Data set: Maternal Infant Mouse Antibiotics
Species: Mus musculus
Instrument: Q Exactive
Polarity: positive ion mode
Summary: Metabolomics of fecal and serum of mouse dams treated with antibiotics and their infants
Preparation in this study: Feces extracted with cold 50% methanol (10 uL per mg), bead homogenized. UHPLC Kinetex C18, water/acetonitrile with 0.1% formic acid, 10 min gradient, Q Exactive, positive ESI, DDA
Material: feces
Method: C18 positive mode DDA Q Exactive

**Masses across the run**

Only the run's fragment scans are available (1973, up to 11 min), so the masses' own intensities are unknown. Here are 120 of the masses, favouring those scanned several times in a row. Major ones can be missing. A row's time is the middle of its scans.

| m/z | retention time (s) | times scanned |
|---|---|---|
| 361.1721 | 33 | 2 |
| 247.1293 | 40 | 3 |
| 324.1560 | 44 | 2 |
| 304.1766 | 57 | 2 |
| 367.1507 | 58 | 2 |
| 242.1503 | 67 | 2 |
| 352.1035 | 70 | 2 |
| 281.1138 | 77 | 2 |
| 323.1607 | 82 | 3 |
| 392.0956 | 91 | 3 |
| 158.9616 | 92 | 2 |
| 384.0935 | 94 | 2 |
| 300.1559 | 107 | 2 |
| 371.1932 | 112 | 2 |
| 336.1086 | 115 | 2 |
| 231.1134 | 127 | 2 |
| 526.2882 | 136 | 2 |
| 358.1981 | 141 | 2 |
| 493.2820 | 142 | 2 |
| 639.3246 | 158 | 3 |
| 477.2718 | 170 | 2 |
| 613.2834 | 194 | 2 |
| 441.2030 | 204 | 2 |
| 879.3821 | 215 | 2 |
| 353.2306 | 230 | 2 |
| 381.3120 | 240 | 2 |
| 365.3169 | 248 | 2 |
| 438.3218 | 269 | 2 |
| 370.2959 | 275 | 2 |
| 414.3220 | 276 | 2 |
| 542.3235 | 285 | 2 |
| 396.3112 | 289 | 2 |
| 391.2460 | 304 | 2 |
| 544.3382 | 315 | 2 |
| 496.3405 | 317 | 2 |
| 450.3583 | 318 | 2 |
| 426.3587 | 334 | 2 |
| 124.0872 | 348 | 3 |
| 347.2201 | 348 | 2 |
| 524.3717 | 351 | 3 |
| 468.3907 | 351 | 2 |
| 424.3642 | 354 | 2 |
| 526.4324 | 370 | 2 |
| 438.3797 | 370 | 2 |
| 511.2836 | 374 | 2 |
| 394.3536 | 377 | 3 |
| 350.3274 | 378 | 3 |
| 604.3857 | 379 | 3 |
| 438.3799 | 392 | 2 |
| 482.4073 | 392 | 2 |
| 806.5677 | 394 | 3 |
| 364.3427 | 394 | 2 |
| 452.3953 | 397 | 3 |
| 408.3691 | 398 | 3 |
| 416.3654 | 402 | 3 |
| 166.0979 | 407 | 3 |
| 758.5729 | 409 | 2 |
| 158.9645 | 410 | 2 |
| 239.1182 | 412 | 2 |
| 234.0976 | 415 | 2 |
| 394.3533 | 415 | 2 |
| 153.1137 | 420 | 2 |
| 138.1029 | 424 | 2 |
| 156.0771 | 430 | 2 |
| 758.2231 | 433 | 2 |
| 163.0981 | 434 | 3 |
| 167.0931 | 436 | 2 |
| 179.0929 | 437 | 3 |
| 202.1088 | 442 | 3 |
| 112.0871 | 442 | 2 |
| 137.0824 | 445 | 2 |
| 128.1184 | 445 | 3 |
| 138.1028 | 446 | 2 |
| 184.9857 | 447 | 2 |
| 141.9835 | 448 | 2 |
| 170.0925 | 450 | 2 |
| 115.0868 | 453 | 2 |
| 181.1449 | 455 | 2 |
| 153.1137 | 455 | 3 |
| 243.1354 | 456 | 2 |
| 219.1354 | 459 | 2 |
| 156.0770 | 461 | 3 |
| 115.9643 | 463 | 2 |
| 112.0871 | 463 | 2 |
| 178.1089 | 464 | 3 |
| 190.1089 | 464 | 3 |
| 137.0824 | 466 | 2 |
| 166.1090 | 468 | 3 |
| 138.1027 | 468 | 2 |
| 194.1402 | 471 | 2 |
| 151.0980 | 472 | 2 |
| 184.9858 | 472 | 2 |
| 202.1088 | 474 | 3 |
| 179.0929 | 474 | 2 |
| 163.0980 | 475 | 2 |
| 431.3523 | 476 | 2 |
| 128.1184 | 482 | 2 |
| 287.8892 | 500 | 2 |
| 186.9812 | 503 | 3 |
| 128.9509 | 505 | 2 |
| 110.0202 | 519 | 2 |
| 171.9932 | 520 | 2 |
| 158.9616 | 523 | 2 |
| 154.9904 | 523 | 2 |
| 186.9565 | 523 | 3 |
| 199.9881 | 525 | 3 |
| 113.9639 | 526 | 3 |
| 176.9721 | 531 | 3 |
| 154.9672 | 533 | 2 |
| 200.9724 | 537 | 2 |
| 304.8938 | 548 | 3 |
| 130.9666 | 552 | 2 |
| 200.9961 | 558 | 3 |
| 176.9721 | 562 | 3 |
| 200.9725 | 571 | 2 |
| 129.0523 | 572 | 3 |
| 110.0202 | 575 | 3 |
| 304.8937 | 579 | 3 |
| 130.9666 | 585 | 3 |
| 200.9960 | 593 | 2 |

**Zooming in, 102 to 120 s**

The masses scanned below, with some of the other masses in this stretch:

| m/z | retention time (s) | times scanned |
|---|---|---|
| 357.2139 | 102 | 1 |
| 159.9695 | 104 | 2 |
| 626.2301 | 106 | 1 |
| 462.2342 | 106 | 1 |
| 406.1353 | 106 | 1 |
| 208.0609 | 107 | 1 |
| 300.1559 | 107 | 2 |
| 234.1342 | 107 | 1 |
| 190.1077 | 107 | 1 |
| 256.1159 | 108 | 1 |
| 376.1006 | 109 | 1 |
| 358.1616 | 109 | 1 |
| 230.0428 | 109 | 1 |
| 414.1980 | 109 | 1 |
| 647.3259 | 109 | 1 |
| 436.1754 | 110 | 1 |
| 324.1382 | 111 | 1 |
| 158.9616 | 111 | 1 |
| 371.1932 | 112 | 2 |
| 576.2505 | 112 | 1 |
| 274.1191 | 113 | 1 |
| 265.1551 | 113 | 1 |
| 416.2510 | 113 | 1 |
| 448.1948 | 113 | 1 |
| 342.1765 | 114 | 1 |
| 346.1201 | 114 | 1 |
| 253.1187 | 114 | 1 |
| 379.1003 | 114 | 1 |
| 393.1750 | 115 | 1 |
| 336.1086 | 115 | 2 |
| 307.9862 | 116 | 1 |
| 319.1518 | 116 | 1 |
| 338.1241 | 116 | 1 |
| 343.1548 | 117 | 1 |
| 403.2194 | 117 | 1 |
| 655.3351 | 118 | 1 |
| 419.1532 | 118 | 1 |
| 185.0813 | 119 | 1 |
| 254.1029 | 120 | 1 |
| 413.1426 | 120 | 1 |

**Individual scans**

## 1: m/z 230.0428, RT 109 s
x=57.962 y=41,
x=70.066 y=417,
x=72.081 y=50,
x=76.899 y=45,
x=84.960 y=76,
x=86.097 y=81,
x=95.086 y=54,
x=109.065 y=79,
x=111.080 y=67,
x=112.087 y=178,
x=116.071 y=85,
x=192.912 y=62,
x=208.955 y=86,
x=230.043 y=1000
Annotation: The ion is C10H9NNaO4+. Another ion of the same compound would help confirm this.

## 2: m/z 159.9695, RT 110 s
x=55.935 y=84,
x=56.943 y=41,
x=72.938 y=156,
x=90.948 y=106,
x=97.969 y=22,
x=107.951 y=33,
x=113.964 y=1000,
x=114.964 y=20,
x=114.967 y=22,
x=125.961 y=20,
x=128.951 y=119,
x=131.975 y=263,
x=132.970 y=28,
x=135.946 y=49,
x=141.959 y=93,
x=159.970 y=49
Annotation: Reads as inorganic or metal-containing ion. Estimated probability 0.80.

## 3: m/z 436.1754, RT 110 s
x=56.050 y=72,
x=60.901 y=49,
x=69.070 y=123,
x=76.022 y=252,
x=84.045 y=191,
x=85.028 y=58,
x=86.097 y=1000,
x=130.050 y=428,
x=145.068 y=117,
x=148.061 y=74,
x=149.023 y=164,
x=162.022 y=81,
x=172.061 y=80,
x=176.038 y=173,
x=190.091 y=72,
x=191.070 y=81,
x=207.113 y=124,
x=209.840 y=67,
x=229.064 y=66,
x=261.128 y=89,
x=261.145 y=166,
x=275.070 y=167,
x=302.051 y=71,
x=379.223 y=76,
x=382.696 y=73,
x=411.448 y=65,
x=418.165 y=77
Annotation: Tentative composition C17H30N3O8S+. Estimated probability 0.88.
Peak assignments:
  418.165 = C17H28N3O7S+ loss of H2O
  275.070 = C10H15N2O5S+
  261.145 = C11H21N2O5+
  261.128 = C11H21N2O3S+
  207.113 = C11H15N2O2+
  191.070 = C11H11O3+
  190.091 = C8H16NO2S+
  176.038 = C6H10NO3S+
  172.061 = C7H10NO4+
  162.022 = C5H8NO3S+
  149.023 = C8H5O3+
  148.061 = C5H10NO4+
  145.068 = C7H13OS+
  130.050 = C5H8NO3+
  86.097 = C5H12N+
  85.028 = C4H5O2+
  84.045 = C4H6NO+
  76.022 = C2H6NS+
  69.070 = C5H9+
  56.050 = C3H6N+

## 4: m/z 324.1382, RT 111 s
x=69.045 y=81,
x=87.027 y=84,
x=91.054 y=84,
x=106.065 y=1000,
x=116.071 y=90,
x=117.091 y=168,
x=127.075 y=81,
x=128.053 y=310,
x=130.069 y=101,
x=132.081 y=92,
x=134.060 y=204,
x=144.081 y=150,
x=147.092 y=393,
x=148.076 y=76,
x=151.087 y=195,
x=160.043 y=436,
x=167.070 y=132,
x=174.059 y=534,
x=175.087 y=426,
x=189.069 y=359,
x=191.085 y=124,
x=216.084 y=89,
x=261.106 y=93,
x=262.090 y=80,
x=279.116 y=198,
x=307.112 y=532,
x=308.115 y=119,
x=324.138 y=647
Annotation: [M+H]+ of C15H21N3O3S; best candidate, uncertain: CC1(C)SC(CNC(=O)C(N)c2ccccc2)NC1C(=O)O. Estimated probability 0.70. Likely class: Carboxylic acids and derivatives.
Structure candidates for C15H21N3O3S [M+H]+, most likely first:
  CC1(C)SC(CNC(=O)C(N)c2ccccc2)NC1C(=O)O 0.70
  none of these 0.30
Peak assignments:
  324.138 = C15H22N3O3S+ precursor
  307.112 = C15H19N2O3S+ loss of NH3
  279.116 = C14H19N2O2S+ loss of CH3NO
  262.090 = C14H16NO2S+ loss of CH6N2O
  261.106 = C14H17N2OS+ loss of CH5NO2
  216.084 = C13H14NS+
  191.085 = C7H15N2O2S+
  189.069 = C7H13N2O2S+
  175.087 = C10H11N2O+
  174.059 = C7H12NO2S+
  167.070 = C9H11O3+
  160.043 = C6H10NO2S+
  151.087 = C8H11N2O+
  148.076 = C9H10NO+
  147.092 = C9H11N2+
  144.081 = C10H10N+
  134.060 = C8H8NO+
  132.081 = C9H10N+
  130.069 = C6H12NS+
  128.053 = C6H10NS+
  127.075 = C7H11O2+
  117.091 = C6H13O2+
  116.071 = C5H10NO2+
  106.065 = C7H8N+
  91.054 = C7H7+
  87.027 = C4H7S+
  69.045 = C3H5N2+

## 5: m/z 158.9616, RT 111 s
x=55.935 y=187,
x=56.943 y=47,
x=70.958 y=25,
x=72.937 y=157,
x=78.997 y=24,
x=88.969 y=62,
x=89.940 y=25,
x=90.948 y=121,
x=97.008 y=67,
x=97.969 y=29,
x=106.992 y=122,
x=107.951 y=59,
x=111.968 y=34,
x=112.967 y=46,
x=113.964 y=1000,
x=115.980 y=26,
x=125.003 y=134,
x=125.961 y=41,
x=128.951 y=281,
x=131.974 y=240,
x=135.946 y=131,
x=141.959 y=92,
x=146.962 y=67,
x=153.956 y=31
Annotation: Reads as salt cluster ion. Estimated probability 0.80.

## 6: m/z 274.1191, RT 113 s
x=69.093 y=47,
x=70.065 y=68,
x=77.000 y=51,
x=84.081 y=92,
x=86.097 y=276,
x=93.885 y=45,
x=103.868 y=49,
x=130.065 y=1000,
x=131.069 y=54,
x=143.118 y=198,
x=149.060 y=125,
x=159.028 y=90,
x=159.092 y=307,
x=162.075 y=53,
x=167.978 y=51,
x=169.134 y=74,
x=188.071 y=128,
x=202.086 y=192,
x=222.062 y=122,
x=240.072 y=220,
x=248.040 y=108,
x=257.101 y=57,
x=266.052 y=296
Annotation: Tentative composition C14H16N3O3+. Another ion of the same compound would help confirm this. Estimated probability 0.73.
Peak assignments:
  202.086 = C12H12NO2+ loss of C2H4N2O
  188.071 = C11H10NO2+ loss of C3H6N2O
  159.092 = C10H11N2+
  149.060 = C9H9O2+
  130.065 = C9H8N+
  84.081 = C5H10N+
  70.065 = C4H8N+

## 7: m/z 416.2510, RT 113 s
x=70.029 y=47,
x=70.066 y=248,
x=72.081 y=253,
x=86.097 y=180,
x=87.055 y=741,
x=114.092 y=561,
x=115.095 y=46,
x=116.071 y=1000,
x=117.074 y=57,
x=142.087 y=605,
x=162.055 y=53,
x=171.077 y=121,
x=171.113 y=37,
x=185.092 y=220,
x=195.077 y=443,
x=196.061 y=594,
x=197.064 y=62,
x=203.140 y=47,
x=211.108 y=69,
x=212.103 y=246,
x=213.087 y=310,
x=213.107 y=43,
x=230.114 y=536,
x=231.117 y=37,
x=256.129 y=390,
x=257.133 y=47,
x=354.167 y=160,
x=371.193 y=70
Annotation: Tentative composition C18H34N5O6+. Estimated probability 0.58.
Peak assignments:
  371.193 = C16H27N4O6+ loss of C2H7N
  256.129 = C11H18N3O4+
  230.114 = C9H16N3O4+
  213.087 = C9H13N2O4+
  212.103 = C9H14N3O3+
  211.108 = C10H15N2O3+
  203.140 = C9H19N2O3+
  196.061 = C9H10NO4+
  195.077 = C9H11N2O3+
  185.092 = C8H13N2O3+
  171.077 = C7H11N2O3+
  162.055 = C9H8NO2+
  142.087 = C7H12NO2+
  116.071 = C5H10NO2+
  114.092 = C6H12NO+
  87.055 = C3H7N2O+
  86.097 = C5H12N+
  72.081 = C4H10N+
  70.066 = C4H8N+
  70.029 = C3H4NO+

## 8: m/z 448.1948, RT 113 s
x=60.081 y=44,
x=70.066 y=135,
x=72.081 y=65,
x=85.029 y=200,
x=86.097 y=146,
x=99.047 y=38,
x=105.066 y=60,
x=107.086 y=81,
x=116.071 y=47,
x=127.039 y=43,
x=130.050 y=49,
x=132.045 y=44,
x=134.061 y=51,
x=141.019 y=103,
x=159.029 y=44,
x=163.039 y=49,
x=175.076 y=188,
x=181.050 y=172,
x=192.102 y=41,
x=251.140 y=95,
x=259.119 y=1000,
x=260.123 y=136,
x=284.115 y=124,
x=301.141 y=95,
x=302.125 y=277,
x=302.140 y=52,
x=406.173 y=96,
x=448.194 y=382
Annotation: Tentative composition C19H26N7O6+. Estimated probability 0.50.
Peak assignments:
  448.194 = C19H26N7O6+ precursor
  406.173 = C18H24N5O6+ loss of CH2N2
  302.140 = C18H16N5+
  302.125 = C14H16N5O3+
  284.115 = C14H14N5O2+
  259.119 = C13H15N4O2+
  251.140 = C13H19N2O3+
  192.102 = C11H14NO2+
  181.050 = C9H9O4+
  175.076 = C11H11O2+
  163.039 = C9H7O3+
  159.029 = C6H7O5+
  141.019 = C6H5O4+
  134.061 = C8H8NO+
  132.045 = C8H6NO+
  130.050 = C5H8NO3+
  127.039 = C6H7O3+
  116.071 = C5H10NO2+
  107.086 = C8H11+
  105.066 = C3H9N2O2+
  86.097 = C5H12N+
  85.029 = C4H5O2+
  72.081 = C4H10N+
  70.066 = C4H8N+
  60.081 = C3H10N+

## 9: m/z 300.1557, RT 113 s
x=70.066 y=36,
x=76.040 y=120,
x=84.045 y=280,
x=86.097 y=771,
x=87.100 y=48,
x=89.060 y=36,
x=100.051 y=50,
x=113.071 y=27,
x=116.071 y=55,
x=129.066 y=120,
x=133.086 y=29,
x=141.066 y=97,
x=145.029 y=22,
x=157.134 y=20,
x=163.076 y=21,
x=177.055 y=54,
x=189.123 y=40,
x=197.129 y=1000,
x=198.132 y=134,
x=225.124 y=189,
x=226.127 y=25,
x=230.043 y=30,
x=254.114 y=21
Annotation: Ion C13H22N3O5+, likely [M+H]+ of C13H21N3O5; structure open. Estimated probability 0.79.
Peak assignments:
  225.124 = C11H17N2O3+ loss of C2H5NO2
  197.129 = C10H17N2O2+
  189.123 = C8H17N2O3+
  177.055 = C10H9O3+
  141.066 = C6H9N2O2+
  129.066 = C5H9N2O2+
  116.071 = C5H10NO2+
  100.051 = C3H6N3O+
  86.097 = C5H12N+
  84.045 = C4H6NO+
  76.040 = C2H6NO2+

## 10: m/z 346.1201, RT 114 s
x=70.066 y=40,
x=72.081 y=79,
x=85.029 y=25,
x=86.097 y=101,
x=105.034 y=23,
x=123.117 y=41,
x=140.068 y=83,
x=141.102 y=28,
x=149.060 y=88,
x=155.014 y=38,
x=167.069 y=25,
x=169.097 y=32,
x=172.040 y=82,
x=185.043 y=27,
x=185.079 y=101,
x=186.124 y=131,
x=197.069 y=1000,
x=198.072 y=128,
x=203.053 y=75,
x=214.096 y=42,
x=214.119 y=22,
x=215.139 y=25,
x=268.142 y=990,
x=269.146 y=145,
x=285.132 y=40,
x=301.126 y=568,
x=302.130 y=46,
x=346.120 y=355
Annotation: Appears at about the same time as scan 4, and the two masses fit one molecule, C15H21N3O3S, as [M+H]+ there and [M+Na]+ here. [M+Na]+ of C15H21N3O3S; best candidate, uncertain: CC1(C)SC(CNC(=O)C(N)c2ccccc2)NC1C(=O)O. Estimated probability 0.64. Likely class: Carboxylic acids and derivatives. Another ion of the same compound would help confirm this.
Peak assignments:
  346.120 = C15H21N3NaO3S+ precursor
  268.142 = C14H19N3NaO+ loss of CH2O2S
  214.096 = C10H13N3NaO+
  203.053 = C12H11OS+
  197.069 = C10H10N2NaO+
  186.124 = C8H16N3O2+
  149.060 = C9H9O2+
  140.068 = C5H11NNaO2+
  123.117 = C9H15+
  86.097 = C5H12N+
  72.081 = C4H10N+

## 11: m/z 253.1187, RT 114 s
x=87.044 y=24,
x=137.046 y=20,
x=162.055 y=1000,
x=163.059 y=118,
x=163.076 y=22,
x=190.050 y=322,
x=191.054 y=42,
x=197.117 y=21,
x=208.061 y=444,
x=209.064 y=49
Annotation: Ion C12H17N2O4+, likely [M+NH4]+ of C12H13NO4; structure open. Estimated probability 0.85.
Peak assignments:
  208.061 = C10H10NO4+ loss of C2H7N
  190.050 = C10H8NO3+
  162.055 = C9H8NO2+ loss of C3H9NO2

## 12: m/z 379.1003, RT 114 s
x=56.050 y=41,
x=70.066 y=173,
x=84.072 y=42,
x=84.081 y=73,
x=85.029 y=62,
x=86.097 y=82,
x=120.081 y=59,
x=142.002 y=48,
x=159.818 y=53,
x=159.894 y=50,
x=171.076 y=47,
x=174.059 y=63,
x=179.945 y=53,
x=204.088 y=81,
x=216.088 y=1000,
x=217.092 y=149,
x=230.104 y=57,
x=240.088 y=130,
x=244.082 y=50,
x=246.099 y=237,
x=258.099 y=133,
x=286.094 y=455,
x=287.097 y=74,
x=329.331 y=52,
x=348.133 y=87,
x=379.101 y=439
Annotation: Ranked ion formulas (unconfirmed): C14H23N2O6S2+, score 0.11. Fragments with one fitting formula: 120.081 C8H10N+, 86.097 C5H12N+, 85.029 C4H5O2+, 84.081 C5H10N+, 70.066 C4H8N+.

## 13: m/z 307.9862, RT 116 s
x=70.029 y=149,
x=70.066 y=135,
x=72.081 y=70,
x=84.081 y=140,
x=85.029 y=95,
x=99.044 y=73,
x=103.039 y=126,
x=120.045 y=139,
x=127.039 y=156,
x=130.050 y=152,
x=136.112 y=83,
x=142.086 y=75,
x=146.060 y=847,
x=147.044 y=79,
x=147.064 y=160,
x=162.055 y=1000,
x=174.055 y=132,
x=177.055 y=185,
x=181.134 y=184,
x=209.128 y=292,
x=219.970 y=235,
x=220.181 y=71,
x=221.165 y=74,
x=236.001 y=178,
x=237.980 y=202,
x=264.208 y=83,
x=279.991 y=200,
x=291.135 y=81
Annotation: Reads as iron adduct ion (FeC11H10NO6+). This scan alone may not settle the call. Estimated probability 0.84.

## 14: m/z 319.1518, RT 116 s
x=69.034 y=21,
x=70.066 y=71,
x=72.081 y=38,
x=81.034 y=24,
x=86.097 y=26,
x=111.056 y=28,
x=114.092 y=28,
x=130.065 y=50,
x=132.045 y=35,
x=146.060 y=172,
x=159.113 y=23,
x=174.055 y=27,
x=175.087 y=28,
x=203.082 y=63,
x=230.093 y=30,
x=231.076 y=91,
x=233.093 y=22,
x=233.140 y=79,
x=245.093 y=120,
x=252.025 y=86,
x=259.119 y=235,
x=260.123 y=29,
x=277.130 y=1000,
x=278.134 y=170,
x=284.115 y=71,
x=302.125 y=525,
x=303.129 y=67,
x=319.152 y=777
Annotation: Tentative composition C14H19N6O3+. Estimated probability 0.77.
Peak assignments:
  319.152 = C14H19N6O3+ precursor
  302.125 = C14H16N5O3+ loss of NH3
  284.115 = C14H14N5O2+ loss of H2O + NH3
  277.130 = C13H17N4O3+ loss of CH2N2
  259.119 = C13H15N4O2+ loss of CH4N2O
  233.140 = C12H17N4O+ loss of C2H2N2O2
  231.076 = C12H11N2O3+ loss of C2H8N4
  203.082 = C11H11N2O2+
  146.060 = C9H8NO+
  130.065 = C9H8N+
  70.066 = C4H8N+

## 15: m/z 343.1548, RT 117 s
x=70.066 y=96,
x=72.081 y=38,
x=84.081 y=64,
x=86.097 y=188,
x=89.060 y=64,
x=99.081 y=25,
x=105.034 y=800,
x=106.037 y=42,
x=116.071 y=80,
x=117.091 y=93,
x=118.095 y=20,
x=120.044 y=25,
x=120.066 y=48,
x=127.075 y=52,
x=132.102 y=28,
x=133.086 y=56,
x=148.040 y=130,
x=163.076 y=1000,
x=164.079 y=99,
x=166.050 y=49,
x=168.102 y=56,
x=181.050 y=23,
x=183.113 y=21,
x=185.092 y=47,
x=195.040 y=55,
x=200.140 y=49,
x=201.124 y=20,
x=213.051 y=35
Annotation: Fragments with one fitting formula: 168.102 C9H14NO2+, 133.086 C6H13O3+, 127.075 C7H11O2+, 117.091 C6H13O2+, 116.071 C5H10NO2+, 89.060 C4H9O2+, 86.097 C5H12N+, 84.081 C5H10N+, 70.066 C4H8N+.

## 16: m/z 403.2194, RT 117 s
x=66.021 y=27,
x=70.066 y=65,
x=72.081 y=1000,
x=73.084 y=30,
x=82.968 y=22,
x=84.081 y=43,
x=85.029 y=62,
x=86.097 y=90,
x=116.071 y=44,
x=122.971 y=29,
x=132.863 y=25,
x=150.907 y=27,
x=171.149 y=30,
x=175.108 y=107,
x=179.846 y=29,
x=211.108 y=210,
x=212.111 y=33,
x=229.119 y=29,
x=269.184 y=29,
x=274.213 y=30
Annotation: Tentative composition C17H31N4O7+. This spectrum alone may not be enough to confirm it. Estimated probability 0.66.
Peak assignments:
  211.108 = C10H15N2O3+
  175.108 = C7H15N2O3+
  116.071 = C5H10NO2+
  86.097 = C5H12N+
  85.029 = C4H5O2+
  84.081 = C5H10N+
  72.081 = C4H10N+
  70.066 = C4H8N+

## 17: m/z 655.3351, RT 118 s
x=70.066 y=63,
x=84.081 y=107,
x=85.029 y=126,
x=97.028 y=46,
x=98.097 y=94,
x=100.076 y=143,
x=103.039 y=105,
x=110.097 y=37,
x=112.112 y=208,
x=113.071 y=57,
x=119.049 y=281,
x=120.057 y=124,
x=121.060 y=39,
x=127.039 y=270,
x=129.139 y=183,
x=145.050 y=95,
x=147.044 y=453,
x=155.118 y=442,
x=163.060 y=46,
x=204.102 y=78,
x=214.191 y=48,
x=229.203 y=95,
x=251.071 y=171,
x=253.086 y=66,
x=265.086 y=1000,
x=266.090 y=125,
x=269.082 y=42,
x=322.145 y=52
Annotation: Ion C34H47N4O9+, likely [M+H]+ of C34H46N4O9; structure open. This scan alone may not settle the call. Estimated probability 0.72.
Peak assignments:
  322.145 = C20H20NO3+
  269.082 = C16H13O4+
  265.086 = C17H13O3+
  253.086 = C16H13O3+
  251.071 = C16H11O3+
  229.203 = C11H25N4O+
  214.191 = C11H24N3O+
  204.102 = C12H14NO2+
  163.060 = C6H11O5+
  155.118 = C8H15N2O+
  147.044 = C9H7O2+
  145.050 = C6H9O4+
  129.139 = C7H17N2+
  127.039 = C6H7O3+
  120.057 = C8H8O+•
  119.049 = C8H7O+
  113.071 = C5H9N2O+
  112.112 = C7H14N+
  103.039 = C4H7O3+
  100.076 = C5H10NO+
  98.097 = C6H12N+
  97.028 = C5H5O2+
  85.029 = C4H5O2+
  84.081 = C5H10N+
  70.066 = C4H8N+

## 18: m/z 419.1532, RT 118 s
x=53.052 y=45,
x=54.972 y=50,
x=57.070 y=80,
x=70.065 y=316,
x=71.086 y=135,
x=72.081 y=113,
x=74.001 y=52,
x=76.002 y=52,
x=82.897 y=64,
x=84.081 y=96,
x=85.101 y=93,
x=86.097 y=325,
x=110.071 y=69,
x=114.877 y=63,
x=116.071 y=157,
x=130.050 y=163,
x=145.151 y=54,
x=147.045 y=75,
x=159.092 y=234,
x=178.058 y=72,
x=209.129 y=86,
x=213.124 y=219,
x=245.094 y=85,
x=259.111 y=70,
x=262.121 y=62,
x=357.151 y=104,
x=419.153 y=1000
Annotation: Ranked ion formulas (unconfirmed): C14H23N6O9+, score 0.09. Fragments with one fitting formula: 159.092 C10H11N2+, 130.050 C5H8NO3+, 116.071 C5H10NO2+, 110.071 C5H8N3+, 86.097 C5H12N+, 85.101 C6H13+, 84.081 C5H10N+, 72.081 C4H10N+, 71.086 C5H11+, 70.065 C4H8N+, 57.070 C4H9+.

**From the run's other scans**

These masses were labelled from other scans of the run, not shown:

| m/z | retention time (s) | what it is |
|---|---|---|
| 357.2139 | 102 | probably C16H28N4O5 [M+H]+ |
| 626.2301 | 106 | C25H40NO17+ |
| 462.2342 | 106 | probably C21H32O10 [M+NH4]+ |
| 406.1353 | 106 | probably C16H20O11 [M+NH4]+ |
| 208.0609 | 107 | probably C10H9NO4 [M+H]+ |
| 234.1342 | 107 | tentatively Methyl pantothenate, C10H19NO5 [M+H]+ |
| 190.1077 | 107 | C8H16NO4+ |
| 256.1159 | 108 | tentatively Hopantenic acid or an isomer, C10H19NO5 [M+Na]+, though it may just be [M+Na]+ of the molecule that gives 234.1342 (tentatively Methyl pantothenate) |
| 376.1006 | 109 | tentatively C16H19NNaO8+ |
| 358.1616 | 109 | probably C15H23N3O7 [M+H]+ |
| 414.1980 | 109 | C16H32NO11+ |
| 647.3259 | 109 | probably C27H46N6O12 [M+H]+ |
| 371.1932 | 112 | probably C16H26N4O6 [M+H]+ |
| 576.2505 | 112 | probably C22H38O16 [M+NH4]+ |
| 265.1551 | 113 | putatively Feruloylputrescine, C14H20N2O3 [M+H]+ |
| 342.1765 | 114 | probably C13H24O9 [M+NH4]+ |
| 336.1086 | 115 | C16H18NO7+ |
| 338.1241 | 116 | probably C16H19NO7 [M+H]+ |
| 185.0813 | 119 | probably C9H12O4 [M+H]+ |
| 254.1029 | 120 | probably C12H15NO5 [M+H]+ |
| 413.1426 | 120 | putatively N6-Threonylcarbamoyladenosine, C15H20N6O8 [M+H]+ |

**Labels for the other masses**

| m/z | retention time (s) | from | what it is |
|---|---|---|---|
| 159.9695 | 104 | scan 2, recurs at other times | probably an inorganic or metal-containing ion (perhaps background, or a peak's tail) |
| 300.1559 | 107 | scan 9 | probably C13H21N3O5 [M+H]+ |
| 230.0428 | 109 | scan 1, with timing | probably [M+Na]+ of the molecule that gives 208.0609 (C10H9NO4) |
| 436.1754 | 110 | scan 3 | tentatively C17H30N3O8S+ |
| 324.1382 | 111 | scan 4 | tentatively CC1(C)SC(CNC(=O)C(N)c2ccccc2)NC1C(=O)O, C15H21N3O3S [M+H]+ |
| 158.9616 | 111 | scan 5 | probably a salt cluster ion |
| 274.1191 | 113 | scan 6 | tentatively C14H16N3O3+ |
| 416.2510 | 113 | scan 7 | tentatively C18H34N5O6+ |
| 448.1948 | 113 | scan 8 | tentatively C19H26N7O6+ |
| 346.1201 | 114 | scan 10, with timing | probably [M+Na]+ of the molecule that gives 324.1382 (tentatively CC1(C)SC(CNC(=O)C(N)c2ccccc2)NC1C(=O)O) |
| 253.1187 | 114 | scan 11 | probably C12H13NO4 [M+NH4]+ |
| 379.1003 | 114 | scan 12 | no label |
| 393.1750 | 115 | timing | probably [M+Na]+ of the molecule that gives 371.1932 (C16H26N4O6) |
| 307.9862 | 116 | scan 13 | probably an iron adduct ion |
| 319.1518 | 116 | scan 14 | tentatively C14H19N6O3+ |
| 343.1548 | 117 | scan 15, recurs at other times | no label (perhaps background, or a peak's tail) |
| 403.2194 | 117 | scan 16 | tentatively C17H31N4O7+ |
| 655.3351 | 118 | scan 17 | probably C34H46N4O9 [M+H]+ |
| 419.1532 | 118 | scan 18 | no label |

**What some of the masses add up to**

- At 107 s, 2 masses probably come from one molecule, C10H9NO4: 208.0609 [M+H]+ and 230.0428 [M+Na]+.
- At 111 s, 2 masses probably come from one molecule, tentatively CC1(C)SC(CNC(=O)C(N)c2ccccc2)NC1C(=O)O (C15H21N3O3S): 324.1382 [M+H]+ and 346.1201 [M+Na]+.
- At 112 s, 2 masses probably come from one molecule, C16H26N4O6: 371.1932 [M+H]+ and 393.1750 [M+Na]+.